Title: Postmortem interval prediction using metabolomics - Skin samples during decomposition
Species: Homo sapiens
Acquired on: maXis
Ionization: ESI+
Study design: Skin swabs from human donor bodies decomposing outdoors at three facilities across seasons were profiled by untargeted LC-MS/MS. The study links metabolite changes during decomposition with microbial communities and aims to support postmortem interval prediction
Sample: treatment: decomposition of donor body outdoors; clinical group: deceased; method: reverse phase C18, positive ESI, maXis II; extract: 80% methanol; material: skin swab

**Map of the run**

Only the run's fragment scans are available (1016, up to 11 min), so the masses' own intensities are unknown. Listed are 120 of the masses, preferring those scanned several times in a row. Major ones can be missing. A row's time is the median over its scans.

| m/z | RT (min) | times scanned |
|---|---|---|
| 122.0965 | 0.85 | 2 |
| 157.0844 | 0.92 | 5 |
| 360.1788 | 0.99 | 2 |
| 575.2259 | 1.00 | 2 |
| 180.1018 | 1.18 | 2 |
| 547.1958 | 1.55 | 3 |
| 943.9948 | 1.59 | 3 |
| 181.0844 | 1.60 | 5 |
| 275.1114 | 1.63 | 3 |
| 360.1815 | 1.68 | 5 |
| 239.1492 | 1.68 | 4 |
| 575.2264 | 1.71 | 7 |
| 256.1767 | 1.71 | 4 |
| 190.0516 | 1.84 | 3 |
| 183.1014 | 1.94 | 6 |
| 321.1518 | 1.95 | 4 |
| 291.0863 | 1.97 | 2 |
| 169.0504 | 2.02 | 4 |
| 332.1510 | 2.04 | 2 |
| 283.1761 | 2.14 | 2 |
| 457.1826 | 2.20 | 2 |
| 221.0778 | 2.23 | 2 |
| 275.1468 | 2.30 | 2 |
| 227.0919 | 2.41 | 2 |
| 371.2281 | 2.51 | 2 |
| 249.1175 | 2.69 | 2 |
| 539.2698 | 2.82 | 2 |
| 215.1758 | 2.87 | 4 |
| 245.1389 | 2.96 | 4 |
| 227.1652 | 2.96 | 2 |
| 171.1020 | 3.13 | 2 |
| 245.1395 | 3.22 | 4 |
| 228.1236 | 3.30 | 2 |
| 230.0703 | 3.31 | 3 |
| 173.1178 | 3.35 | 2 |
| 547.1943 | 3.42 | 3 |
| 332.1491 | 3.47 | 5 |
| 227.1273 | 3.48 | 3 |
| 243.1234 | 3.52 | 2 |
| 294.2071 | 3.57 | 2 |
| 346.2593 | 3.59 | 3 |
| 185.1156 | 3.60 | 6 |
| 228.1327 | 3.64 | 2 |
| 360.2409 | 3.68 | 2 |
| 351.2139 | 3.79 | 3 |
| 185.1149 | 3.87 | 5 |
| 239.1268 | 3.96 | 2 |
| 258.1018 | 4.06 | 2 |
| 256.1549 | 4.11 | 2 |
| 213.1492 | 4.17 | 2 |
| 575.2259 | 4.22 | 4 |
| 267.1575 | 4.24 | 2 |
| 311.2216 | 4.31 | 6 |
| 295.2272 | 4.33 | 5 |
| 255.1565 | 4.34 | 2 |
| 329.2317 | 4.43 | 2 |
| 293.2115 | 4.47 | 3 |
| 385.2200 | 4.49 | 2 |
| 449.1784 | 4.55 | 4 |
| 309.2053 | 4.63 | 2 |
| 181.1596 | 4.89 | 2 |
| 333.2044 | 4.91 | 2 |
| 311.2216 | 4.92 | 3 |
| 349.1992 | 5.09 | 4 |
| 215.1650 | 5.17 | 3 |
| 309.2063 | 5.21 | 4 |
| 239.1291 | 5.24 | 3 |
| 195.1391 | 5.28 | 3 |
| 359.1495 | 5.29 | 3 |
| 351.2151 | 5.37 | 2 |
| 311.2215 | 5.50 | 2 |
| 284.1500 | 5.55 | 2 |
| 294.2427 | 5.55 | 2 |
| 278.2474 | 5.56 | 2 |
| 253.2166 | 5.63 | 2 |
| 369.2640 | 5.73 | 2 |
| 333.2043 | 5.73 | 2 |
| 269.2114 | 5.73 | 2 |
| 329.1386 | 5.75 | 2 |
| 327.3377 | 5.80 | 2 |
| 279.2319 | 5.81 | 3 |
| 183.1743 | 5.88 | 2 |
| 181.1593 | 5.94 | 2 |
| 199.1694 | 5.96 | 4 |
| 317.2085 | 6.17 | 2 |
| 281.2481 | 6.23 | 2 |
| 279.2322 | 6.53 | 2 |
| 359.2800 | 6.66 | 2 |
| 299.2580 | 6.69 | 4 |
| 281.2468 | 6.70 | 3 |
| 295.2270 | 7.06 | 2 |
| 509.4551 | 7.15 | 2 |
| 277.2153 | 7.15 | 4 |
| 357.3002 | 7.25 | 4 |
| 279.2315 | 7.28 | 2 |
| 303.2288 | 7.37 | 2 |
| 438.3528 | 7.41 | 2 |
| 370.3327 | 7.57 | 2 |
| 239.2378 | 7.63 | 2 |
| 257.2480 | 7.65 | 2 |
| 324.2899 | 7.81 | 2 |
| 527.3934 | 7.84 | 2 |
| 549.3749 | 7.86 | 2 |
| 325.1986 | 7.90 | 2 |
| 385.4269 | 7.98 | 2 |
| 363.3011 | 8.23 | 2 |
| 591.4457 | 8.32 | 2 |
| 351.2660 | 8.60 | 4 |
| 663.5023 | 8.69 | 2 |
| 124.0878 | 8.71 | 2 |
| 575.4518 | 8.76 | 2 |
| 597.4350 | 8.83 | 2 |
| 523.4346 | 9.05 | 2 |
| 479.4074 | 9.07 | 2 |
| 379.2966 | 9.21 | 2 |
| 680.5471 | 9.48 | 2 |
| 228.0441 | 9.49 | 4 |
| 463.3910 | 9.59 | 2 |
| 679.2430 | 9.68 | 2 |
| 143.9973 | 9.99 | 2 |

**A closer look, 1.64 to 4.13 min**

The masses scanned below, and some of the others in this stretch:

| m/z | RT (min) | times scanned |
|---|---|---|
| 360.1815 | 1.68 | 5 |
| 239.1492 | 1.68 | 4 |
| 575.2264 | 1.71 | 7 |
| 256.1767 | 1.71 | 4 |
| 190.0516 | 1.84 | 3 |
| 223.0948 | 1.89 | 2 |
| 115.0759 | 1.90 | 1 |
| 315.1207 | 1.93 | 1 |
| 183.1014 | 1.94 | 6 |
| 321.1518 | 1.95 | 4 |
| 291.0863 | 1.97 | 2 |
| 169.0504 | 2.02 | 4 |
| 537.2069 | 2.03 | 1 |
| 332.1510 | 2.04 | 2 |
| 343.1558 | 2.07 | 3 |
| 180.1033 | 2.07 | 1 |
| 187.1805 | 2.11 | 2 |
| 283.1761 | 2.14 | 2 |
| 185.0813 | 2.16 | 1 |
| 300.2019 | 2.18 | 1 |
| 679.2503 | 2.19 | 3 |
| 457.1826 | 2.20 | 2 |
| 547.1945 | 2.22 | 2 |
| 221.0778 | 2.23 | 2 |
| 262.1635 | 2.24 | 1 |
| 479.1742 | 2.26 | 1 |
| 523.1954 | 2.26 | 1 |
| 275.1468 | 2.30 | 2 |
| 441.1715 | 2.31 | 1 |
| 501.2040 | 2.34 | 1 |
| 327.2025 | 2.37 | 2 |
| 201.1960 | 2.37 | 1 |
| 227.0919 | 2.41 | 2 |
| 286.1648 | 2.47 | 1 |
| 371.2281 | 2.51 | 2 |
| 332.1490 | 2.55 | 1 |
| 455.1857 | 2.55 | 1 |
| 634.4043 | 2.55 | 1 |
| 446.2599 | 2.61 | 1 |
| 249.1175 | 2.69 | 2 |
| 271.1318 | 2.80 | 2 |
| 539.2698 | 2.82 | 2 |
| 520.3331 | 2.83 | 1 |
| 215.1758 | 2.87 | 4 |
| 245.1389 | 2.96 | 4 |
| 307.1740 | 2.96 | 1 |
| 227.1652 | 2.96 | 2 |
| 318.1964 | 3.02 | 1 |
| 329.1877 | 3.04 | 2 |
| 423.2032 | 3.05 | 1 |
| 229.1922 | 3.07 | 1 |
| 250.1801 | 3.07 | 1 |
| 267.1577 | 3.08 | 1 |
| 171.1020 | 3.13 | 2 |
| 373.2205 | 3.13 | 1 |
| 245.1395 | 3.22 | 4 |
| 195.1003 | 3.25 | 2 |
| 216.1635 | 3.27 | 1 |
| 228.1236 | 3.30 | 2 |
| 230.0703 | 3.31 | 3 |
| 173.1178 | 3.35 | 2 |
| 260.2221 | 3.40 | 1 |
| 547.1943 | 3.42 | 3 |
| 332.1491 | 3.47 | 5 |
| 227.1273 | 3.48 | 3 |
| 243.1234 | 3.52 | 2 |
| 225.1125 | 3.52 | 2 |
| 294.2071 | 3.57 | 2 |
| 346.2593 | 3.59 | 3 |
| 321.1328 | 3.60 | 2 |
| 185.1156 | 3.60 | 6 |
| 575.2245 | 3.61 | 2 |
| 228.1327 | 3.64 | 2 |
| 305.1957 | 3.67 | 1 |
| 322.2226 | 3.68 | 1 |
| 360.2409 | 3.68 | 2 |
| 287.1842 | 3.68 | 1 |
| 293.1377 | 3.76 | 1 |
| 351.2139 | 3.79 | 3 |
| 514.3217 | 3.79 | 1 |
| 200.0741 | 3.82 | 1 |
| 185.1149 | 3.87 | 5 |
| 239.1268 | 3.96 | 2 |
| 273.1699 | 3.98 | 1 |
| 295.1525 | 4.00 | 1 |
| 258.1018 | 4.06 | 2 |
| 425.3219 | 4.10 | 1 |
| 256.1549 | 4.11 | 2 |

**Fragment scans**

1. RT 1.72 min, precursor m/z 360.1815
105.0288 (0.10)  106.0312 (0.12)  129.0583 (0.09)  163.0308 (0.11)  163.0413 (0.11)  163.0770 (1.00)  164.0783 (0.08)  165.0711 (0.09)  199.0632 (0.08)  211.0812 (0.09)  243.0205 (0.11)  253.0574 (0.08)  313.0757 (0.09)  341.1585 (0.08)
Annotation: Best ion formula, uncertain: C20H26NO5+. A better scan would help confirm this.
Fragment ions:
165.0711: C13H9+ (C7H17NO5 lost)
163.0770: C10H11O2+ (C10H15NO3 lost)
Chance of each structure for C20H22O5 [M+NH4]+:
0.24 Di(propylene glycol) dibenzoate, CC(COCC(C)OC(=O)c1ccccc1)OC(=O)c1ccccc1
0.76 none of these

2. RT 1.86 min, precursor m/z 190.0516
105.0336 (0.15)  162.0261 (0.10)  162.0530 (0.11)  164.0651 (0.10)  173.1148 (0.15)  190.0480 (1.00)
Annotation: Best ion formula, uncertain: C10H8NO3+. A better scan would help confirm this.

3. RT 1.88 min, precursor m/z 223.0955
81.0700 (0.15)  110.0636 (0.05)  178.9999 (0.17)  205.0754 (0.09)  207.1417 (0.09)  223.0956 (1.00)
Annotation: Best ion formula, uncertain: C10H16NaO4+. A better scan would help confirm this.

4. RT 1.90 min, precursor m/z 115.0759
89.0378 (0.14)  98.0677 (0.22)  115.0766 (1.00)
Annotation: Best ion formula, uncertain: C6H11O2+. A better scan would help confirm this.

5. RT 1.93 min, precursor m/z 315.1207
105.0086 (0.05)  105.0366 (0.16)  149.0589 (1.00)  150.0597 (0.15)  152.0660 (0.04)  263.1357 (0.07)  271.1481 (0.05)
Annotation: [M+H]+ of C18H18O5, probably Diethylene glycol dibenzoate, O=C(OCCOCCOC(=O)c1ccccc1)c1ccccc1. A better scan would help confirm this.
Fragment ions:
149.0589: C9H9O2+ (piece *CCOC(=O)c1ccccc1)
Chance of each structure for C18H18O5 [M+H]+:
0.87 Diethylene glycol dibenzoate, O=C(OCCOCCOC(=O)c1ccccc1)c1ccccc1
0.13 none of these

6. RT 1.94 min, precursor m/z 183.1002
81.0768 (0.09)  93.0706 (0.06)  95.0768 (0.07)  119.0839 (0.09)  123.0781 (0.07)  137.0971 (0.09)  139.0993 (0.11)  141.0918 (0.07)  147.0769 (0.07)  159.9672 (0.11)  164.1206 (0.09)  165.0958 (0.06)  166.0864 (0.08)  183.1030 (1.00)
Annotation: Ion formula C10H15O3+; adduct and structure open. A better scan would help confirm this.

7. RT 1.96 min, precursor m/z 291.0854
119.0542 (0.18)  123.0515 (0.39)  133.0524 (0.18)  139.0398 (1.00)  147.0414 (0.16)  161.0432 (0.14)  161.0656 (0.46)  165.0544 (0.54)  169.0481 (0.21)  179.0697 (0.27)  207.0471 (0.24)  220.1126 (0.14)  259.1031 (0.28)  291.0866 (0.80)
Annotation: Best ion formula, uncertain: C15H15O6+.

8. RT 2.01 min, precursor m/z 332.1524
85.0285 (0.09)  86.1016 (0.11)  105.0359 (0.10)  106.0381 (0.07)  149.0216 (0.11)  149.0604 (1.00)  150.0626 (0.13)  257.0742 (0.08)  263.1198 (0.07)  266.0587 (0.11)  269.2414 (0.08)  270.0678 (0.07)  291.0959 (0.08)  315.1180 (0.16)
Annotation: [M+NH4]+ of C18H18O5, probably Diethylene glycol dibenzoate, O=C(OCCOCCOC(=O)c1ccccc1)c1ccccc1. A better scan would help confirm this.
Fragment ions:
149.0604: C9H9O2+ (piece *CCOC(=O)c1ccccc1)
149.0216: C8H5O3+ (C10H17NO2 lost)
85.0285: C4H5O2+
Chance of each structure for C18H18O5 [M+NH4]+:
0.76 Diethylene glycol dibenzoate, O=C(OCCOCCOC(=O)c1ccccc1)c1ccccc1
0.24 none of these

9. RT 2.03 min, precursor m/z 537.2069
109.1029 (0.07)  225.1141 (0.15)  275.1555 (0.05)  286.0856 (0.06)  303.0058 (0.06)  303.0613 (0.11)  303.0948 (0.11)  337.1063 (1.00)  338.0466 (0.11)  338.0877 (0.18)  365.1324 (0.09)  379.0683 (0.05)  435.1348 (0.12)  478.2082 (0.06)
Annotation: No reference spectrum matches. No confident formula. Low-mass fragments fit 109.1029 C8H13+.

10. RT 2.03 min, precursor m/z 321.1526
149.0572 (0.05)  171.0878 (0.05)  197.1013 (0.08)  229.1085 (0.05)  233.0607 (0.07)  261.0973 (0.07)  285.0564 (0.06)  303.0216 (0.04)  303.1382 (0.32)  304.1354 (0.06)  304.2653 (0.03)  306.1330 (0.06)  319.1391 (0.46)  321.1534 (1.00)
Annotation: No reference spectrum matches. Candidate ion formulas, none certain: C18H25O3S+ 0.12.

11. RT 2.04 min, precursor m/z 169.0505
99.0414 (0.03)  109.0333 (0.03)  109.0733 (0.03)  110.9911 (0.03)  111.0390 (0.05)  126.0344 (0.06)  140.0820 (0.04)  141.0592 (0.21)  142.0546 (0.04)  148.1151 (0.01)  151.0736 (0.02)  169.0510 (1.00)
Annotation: Best ion formula, uncertain: C8H9O4+.

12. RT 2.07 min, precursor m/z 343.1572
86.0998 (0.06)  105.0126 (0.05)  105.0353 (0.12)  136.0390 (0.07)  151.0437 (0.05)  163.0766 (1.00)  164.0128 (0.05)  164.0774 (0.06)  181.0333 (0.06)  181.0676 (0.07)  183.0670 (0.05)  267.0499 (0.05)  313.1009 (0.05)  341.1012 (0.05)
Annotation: Tentatively Di(propylene glycol) dibenzoate, CC(COCC(C)OC(=O)c1ccccc1)OC(=O)c1ccccc1 or a related isomer (C20H22O5, [M+H]+). A better scan would help confirm this.
Fragment ions:
183.0670: C9H11O4+ (C11H12O lost)
163.0766: C10H11O2+ (C10H12O3 lost)
105.0353: C7H5O+
Chance of each structure for C20H22O5 [M+H]+:
0.44 Di(propylene glycol) dibenzoate, CC(COCC(C)OC(=O)c1ccccc1)OC(=O)c1ccccc1
0.06 3-(3-benzoyloxypropoxy)propyl benzoate, O=C(OCCCOCCCOC(=O)c1ccccc1)c1ccccc1
0.06 2-(2-benzoyloxypropoxy)propyl benzoate, CC(COC(=O)c1ccccc1)OCC(C)OC(=O)c1ccccc1
0.44 none of these

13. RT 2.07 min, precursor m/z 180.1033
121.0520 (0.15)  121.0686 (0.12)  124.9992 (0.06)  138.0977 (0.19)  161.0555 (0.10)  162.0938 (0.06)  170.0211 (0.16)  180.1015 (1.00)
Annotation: Ion formula C10H14NO2+; adduct and structure open. A better scan would help confirm this.

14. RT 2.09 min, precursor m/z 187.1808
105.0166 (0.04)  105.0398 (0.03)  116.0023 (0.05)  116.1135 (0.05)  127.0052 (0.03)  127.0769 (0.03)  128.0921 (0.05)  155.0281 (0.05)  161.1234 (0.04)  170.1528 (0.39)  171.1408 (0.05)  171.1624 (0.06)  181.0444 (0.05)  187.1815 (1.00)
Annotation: Ion C10H23N2O+, likely [M+H]+ of C10H22N2O; structure open. Likely class: Carboximidic acids and derivatives. A better scan would help confirm this.
Fragment ions:
187.1815: precursor
170.1528: C10H20NO+ (NH3 lost)

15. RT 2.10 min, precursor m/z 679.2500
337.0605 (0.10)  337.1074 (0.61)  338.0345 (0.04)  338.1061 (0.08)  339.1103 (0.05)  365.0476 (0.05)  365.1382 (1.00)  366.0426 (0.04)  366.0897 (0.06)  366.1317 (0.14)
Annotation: Best ion formula, uncertain: C35H35N8O5S+. A better scan would help confirm this.
Chance of each structure for C35H34N8O5S [M+H]+:
0.17 [C-]#[N+]C(=Cc1cc2c(s1)-c1ccc(N(C)CCOC(=O)NCc3ccc(COc4nc(N)nc5nc[nH]c45)cc3)cc1C2(C)C)C(=O)OC
0.05 COC(=O)C(C#N)=Cc1cc2c(s1)-c1ccc(N(C)CCOC(=O)NCc3ccc(COc4nc(N)nc5nc[nH]c45)cc3)cc1C2(C)C
0.78 none of these

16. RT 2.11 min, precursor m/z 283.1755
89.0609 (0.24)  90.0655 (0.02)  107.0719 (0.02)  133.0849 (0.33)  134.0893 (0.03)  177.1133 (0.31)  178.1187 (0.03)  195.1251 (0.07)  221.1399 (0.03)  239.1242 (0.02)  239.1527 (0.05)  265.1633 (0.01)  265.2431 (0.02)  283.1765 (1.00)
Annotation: [M+H]+ of C12H26O7. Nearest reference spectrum Hexaethylene glycol, OCCOCCOCCOCCOCCOCCO; the fit is partial, so an isomer is as likely. Compound class: Organic oxygen compounds > Organooxygen compounds.
Fragment ions:
283.1765: precursor
177.1133: C8H17O4+ (C4H10O3 lost)
133.0849: C6H13O3+ (C6H14O4 lost)
89.0609: C4H9O2+ (C8H18O5 lost)

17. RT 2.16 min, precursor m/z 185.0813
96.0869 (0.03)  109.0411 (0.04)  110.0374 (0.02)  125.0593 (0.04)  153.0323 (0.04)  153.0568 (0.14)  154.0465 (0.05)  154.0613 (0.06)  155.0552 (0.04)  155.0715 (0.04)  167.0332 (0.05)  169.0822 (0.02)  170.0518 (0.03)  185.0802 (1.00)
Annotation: Ion C9H13O4+, likely [M+H]+ of C9H12O4; structure open.

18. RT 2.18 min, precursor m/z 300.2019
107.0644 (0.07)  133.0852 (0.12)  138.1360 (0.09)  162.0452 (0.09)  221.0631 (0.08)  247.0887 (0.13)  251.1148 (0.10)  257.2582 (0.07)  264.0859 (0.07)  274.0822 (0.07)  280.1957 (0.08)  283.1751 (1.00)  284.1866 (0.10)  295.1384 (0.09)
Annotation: Appears at about the same time as scan 16, and the two masses fit one molecule, C12H26O7, as [M+H]+ there and [M+NH4]+ here. [M+NH4]+ of C12H26O7, probably Hexaethylene glycol, OCCOCCOCCOCCOCCOCCO. A better scan would help confirm this.
Fragment ions:
283.1751: C12H27O7+ (NH3 lost)
133.0852: C6H13O3+ (piece *CCOCCOCCO)
Chance of each structure for C12H26O7 [M+NH4]+:
0.70 Hexaethylene glycol, OCCOCCOCCOCCOCCOCCO
0.30 none of these

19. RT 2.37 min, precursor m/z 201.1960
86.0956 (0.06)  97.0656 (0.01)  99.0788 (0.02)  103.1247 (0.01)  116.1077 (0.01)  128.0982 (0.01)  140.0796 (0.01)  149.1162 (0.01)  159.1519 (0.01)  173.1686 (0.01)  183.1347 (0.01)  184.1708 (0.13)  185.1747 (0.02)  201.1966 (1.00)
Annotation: Ion C11H25N2O+, likely [M+H]+ of C11H24N2O; structure open.
Fragment ions:
201.1966: precursor
184.1708: C11H22NO+ (NH3 lost)
116.1077: C6H14NO+ (C5H11N lost)
103.1247: C5H15N2+ (C6H10O lost)
99.0788: C6H11O+ (C5H14N2 lost)
97.0656: C6H9O+
86.0956: C5H12N+ (C6H13NO lost)
Chance of each structure for C11H24N2O [M+H]+:
0.08 N-(5-aminopentyl)hexanamide, CCCCCC(=O)NCCCCCN (in silico)
0.07 N-(5-aminopentan-2-yl)hexanamide, CCCCCC(=O)NC(C)CCCN
0.85 none of these

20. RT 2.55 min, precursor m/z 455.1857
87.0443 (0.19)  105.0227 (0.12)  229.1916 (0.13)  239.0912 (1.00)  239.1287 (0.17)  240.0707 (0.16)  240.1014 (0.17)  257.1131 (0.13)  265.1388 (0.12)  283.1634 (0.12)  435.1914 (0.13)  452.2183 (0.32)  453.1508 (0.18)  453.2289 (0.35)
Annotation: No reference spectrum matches. No confident formula. Low-mass fragments fit 87.0443 C4H7O2+.

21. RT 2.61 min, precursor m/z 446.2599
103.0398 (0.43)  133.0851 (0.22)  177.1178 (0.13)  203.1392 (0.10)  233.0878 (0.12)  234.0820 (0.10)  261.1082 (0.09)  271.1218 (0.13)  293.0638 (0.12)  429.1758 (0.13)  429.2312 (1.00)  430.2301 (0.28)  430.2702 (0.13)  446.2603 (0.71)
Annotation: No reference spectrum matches. No confident formula.

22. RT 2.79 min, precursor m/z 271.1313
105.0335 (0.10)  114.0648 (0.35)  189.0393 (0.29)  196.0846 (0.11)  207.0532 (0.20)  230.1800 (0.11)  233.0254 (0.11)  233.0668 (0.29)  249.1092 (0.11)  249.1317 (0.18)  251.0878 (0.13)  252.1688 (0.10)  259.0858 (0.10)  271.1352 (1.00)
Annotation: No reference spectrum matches. No confident formula. Low-mass fragments fit 114.0648 C4H8N3O+.

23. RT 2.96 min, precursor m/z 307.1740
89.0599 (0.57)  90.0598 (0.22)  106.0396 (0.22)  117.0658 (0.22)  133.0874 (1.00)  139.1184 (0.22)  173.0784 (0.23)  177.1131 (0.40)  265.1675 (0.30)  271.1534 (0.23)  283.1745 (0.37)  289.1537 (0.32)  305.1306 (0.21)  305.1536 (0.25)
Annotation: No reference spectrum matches. No confident formula. Mass differences fit 2 H2O to 271.1534. Low-mass fragments fit 89.0599 C4H9O2+. Often a marker: 89.0599 (polyethylene glycol unit); isomers are possible.

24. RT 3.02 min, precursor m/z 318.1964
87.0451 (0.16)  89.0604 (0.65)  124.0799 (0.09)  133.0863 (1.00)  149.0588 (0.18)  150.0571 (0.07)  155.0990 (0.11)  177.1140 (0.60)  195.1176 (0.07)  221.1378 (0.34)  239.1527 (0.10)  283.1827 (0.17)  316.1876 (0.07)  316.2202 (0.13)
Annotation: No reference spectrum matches. No confident formula. Low-mass fragments fit 89.0604 C4H9O2+, 87.0451 C4H7O2+. Often a marker: 89.0604 (polyethylene glycol unit); isomers are possible.

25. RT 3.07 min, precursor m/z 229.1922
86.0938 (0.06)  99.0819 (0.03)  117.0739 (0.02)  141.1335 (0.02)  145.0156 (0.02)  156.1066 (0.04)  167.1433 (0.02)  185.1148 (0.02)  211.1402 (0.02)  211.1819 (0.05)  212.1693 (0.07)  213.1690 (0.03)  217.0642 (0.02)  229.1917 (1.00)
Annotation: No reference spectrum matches. No confident formula. Mass differences fit H2O to 211.1819. Low-mass fragments fit 99.0819 C6H11O+.

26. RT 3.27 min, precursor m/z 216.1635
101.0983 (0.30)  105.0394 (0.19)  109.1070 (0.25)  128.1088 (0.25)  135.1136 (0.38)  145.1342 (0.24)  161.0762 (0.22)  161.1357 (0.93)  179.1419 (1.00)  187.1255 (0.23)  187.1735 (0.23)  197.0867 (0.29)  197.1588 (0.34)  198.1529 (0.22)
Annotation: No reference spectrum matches. No confident formula. Mass differences fit H2O to 198.1529. Low-mass fragments fit 128.1088 C7H14NO+.

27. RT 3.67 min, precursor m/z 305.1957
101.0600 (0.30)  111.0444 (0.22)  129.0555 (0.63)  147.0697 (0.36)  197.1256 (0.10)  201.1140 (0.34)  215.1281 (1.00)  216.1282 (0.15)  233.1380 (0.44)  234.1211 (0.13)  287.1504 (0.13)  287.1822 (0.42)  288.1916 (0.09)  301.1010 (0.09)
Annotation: Ion C15H29O6+, likely [M+H]+ of C15H28O6; structure open. Likely class: Fatty Acyls.
Fragment ions:
233.1380: C11H21O5+ (C4H8O lost)
215.1281: C11H19O4+ (C4H10O2 lost)
201.1140: C10H17O4+ (C5H12O2 lost)
129.0555: C6H9O3+ (C9H20O3 lost)
111.0444: C6H7O2+
101.0600: C5H9O2+
Chance of each structure for C15H28O6 [M+H]+:
0.09 CC(C)(CO)COC(=O)CCCCC(=O)OCCCCO (in silico)
0.06 O=C(CCCCC(=O)OCCCCCO)OCCCCO (in silico)
0.85 none of these

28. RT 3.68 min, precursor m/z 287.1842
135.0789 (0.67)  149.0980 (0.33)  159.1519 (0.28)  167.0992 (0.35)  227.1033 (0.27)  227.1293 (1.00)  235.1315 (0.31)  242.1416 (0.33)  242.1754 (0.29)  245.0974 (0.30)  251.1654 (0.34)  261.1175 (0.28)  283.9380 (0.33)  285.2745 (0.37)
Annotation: Ion formula C15H27O5+; adduct and structure open. Another ion of the same compound would help confirm this.

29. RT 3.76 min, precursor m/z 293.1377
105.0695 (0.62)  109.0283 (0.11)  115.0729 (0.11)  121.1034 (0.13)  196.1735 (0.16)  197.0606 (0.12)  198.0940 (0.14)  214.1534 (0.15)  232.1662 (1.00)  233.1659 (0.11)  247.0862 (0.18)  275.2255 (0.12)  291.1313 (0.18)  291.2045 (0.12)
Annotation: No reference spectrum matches. No confident formula.

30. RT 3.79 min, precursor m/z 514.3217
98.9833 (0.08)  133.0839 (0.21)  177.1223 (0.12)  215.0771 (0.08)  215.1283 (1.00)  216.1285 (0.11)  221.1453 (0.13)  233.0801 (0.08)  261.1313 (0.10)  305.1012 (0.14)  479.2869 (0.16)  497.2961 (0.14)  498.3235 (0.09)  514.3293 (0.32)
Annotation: Best ion formula, uncertain: C23H48NO11+. Another ion of the same compound would help confirm this.
Fragment ions:
497.2961: C23H45O11+ (NH3 lost)
479.2869: C23H43O10+ (H2O + NH3 lost)
261.1313: C12H21O6+
233.0801: C13H13O4+
215.1283: C11H19O4+
215.0771: C6H15O8+

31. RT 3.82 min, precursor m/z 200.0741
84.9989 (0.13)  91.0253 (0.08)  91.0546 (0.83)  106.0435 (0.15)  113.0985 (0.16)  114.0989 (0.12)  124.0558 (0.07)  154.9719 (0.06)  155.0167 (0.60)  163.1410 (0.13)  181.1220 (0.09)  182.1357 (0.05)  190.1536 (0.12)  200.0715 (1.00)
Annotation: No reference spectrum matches. Candidate ion formulas, none certain: C9H14NO2S+ 0.31. Mass differences fit C2H7N to 155.0167.

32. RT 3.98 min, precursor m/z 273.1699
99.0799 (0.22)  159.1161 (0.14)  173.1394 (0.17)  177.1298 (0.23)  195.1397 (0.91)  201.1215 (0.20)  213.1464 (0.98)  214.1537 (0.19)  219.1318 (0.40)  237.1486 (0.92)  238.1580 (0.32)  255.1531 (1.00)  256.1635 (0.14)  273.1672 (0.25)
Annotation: Ion C14H25O5+, likely [M+H]+ of C14H24O5; structure open. A better scan would help confirm this.
Fragment ions:
273.1672: precursor
237.1486: C14H21O3+ (2 H2O lost)
213.1464: C12H21O3+ (C2H4O2 lost)
195.1397: C12H19O2+ (C2H6O3 lost)
159.1161: C12H15+
99.0799: C6H11O+ (C8H14O4 lost)

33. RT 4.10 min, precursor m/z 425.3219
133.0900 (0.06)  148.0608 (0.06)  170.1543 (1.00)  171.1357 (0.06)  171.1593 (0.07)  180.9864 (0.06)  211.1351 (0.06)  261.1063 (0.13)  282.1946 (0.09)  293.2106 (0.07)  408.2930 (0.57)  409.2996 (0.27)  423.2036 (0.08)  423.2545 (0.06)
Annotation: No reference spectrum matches. Candidate ion formulas, none certain: C20H45N2O7+ 0.12.

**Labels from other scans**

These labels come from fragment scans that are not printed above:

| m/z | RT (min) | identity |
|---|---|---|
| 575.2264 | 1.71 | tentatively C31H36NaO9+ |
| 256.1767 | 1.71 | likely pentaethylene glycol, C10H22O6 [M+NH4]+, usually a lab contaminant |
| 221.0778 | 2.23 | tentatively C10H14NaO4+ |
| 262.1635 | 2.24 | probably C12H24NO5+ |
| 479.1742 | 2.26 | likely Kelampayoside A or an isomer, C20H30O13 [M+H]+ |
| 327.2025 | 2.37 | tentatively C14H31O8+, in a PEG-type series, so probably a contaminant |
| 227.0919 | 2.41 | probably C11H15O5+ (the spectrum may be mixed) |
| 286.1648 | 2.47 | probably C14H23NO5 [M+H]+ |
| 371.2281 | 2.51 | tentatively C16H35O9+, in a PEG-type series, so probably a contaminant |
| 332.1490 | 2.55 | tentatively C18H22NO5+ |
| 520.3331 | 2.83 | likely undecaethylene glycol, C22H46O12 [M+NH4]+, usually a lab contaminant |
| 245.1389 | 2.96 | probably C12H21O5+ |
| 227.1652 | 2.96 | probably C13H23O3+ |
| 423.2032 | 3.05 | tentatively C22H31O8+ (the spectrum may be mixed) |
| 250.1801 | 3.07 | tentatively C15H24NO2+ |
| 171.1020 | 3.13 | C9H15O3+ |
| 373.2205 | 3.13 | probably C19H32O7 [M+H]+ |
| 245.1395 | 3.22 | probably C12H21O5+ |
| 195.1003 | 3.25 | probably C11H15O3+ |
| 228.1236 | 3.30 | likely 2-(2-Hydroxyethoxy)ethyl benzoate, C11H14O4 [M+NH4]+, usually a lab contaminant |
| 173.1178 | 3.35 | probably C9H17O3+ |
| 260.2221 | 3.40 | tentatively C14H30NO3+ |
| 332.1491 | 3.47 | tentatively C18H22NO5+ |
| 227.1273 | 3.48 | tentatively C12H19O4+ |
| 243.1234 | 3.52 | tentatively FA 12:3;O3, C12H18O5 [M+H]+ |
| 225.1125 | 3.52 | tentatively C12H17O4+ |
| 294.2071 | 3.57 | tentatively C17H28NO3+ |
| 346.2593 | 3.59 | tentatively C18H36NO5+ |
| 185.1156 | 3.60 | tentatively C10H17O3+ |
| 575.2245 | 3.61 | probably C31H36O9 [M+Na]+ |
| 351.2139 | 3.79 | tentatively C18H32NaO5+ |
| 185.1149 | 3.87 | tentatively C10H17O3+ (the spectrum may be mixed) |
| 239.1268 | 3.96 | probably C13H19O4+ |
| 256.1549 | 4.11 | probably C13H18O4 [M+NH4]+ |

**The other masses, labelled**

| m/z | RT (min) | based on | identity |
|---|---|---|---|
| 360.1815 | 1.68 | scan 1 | tentatively C20H26NO5+ |
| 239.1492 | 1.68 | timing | probably [M+H]+ of the molecule that gives 256.1767 (likely pentaethylene glycol), usually a lab contaminant |
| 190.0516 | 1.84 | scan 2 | tentatively C10H8NO3+ |
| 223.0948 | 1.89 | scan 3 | tentatively C10H16NaO4+ |
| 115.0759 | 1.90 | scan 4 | tentatively C6H11O2+ |
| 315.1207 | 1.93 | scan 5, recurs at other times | likely Diethylene glycol dibenzoate, C18H18O5 [M+H]+, usually a lab contaminant (perhaps background, or a peak's tail) |
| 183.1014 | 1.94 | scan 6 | probably C10H15O3+ |
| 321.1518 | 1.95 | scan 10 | unknown |
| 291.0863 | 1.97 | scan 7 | tentatively C15H15O6+ |
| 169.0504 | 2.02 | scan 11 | tentatively C8H9O4+ |
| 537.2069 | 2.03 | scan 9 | unknown |
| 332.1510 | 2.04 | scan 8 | likely Diethylene glycol dibenzoate, C18H18O5 [M+NH4]+, usually a lab contaminant |
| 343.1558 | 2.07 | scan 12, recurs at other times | tentatively Di(propylene glycol) dibenzoate or an isomer, C20H22O5 [M+H]+, usually a lab contaminant (perhaps background, or a peak's tail) |
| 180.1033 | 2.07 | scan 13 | probably C10H14NO2+ |
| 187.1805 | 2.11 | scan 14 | probably C10H22N2O [M+H]+ |
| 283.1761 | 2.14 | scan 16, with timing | probably [M+H]+ of the molecule that gives 300.2019 (likely Hexaethylene glycol), usually a lab contaminant |
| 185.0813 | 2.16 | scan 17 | probably C9H12O4 [M+H]+ |
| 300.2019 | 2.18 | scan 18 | likely Hexaethylene glycol, C12H26O7 [M+NH4]+, usually a lab contaminant |
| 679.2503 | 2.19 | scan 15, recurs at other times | tentatively C35H35N8O5S+ (perhaps background, or a peak's tail) |
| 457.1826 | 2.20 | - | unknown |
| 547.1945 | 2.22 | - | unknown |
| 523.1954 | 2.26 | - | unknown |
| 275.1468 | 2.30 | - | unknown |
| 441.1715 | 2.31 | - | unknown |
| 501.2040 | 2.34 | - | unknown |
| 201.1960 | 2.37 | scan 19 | probably C11H24N2O [M+H]+ |
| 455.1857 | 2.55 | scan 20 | unknown |
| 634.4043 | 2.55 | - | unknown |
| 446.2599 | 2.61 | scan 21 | unknown |
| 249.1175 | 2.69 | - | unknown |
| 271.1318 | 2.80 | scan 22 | unknown |
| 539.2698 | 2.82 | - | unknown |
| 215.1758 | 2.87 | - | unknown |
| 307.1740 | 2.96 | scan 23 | unknown |
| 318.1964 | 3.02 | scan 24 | unknown |
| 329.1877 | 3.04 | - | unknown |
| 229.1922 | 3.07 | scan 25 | unknown |
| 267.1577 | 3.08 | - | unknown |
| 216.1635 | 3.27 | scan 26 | unknown |
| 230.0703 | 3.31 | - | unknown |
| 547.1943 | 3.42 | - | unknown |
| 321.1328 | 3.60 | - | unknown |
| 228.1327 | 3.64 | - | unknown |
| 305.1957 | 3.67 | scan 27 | probably C15H28O6 [M+H]+ |
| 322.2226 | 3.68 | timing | probably [M+NH4]+ of the molecule that gives 305.1957 (C15H28O6) |
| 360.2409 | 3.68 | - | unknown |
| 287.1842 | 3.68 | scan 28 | probably C15H27O5+ |
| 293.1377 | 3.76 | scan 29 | unknown |
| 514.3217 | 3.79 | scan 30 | tentatively C23H48NO11+ |
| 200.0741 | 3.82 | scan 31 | unknown |
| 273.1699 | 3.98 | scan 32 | probably C14H24O5 [M+H]+ |
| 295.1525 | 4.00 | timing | probably [M+Na]+ of the molecule that gives 273.1699 (C14H24O5) |
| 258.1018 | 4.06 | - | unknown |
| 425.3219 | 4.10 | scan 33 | unknown |

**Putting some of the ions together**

- At 1.71 min, 2 masses probably come from one molecule, likely pentaethylene glycol (C10H22O6), usually a lab contaminant: 256.1767 [M+NH4]+ and 239.1492 [M+H]+.
- At 2.18 min, 2 masses probably come from one molecule, likely Hexaethylene glycol (C12H26O7), usually a lab contaminant: 300.2019 [M+NH4]+ and 283.1761 [M+H]+.
- At 3.67 min, 2 masses probably come from one molecule, C15H28O6: 305.1957 [M+H]+ and 322.2226 [M+NH4]+.
- At 3.98 min, 2 masses probably come from one molecule, C14H24O5: 273.1699 [M+H]+ and 295.1525 [M+Na]+.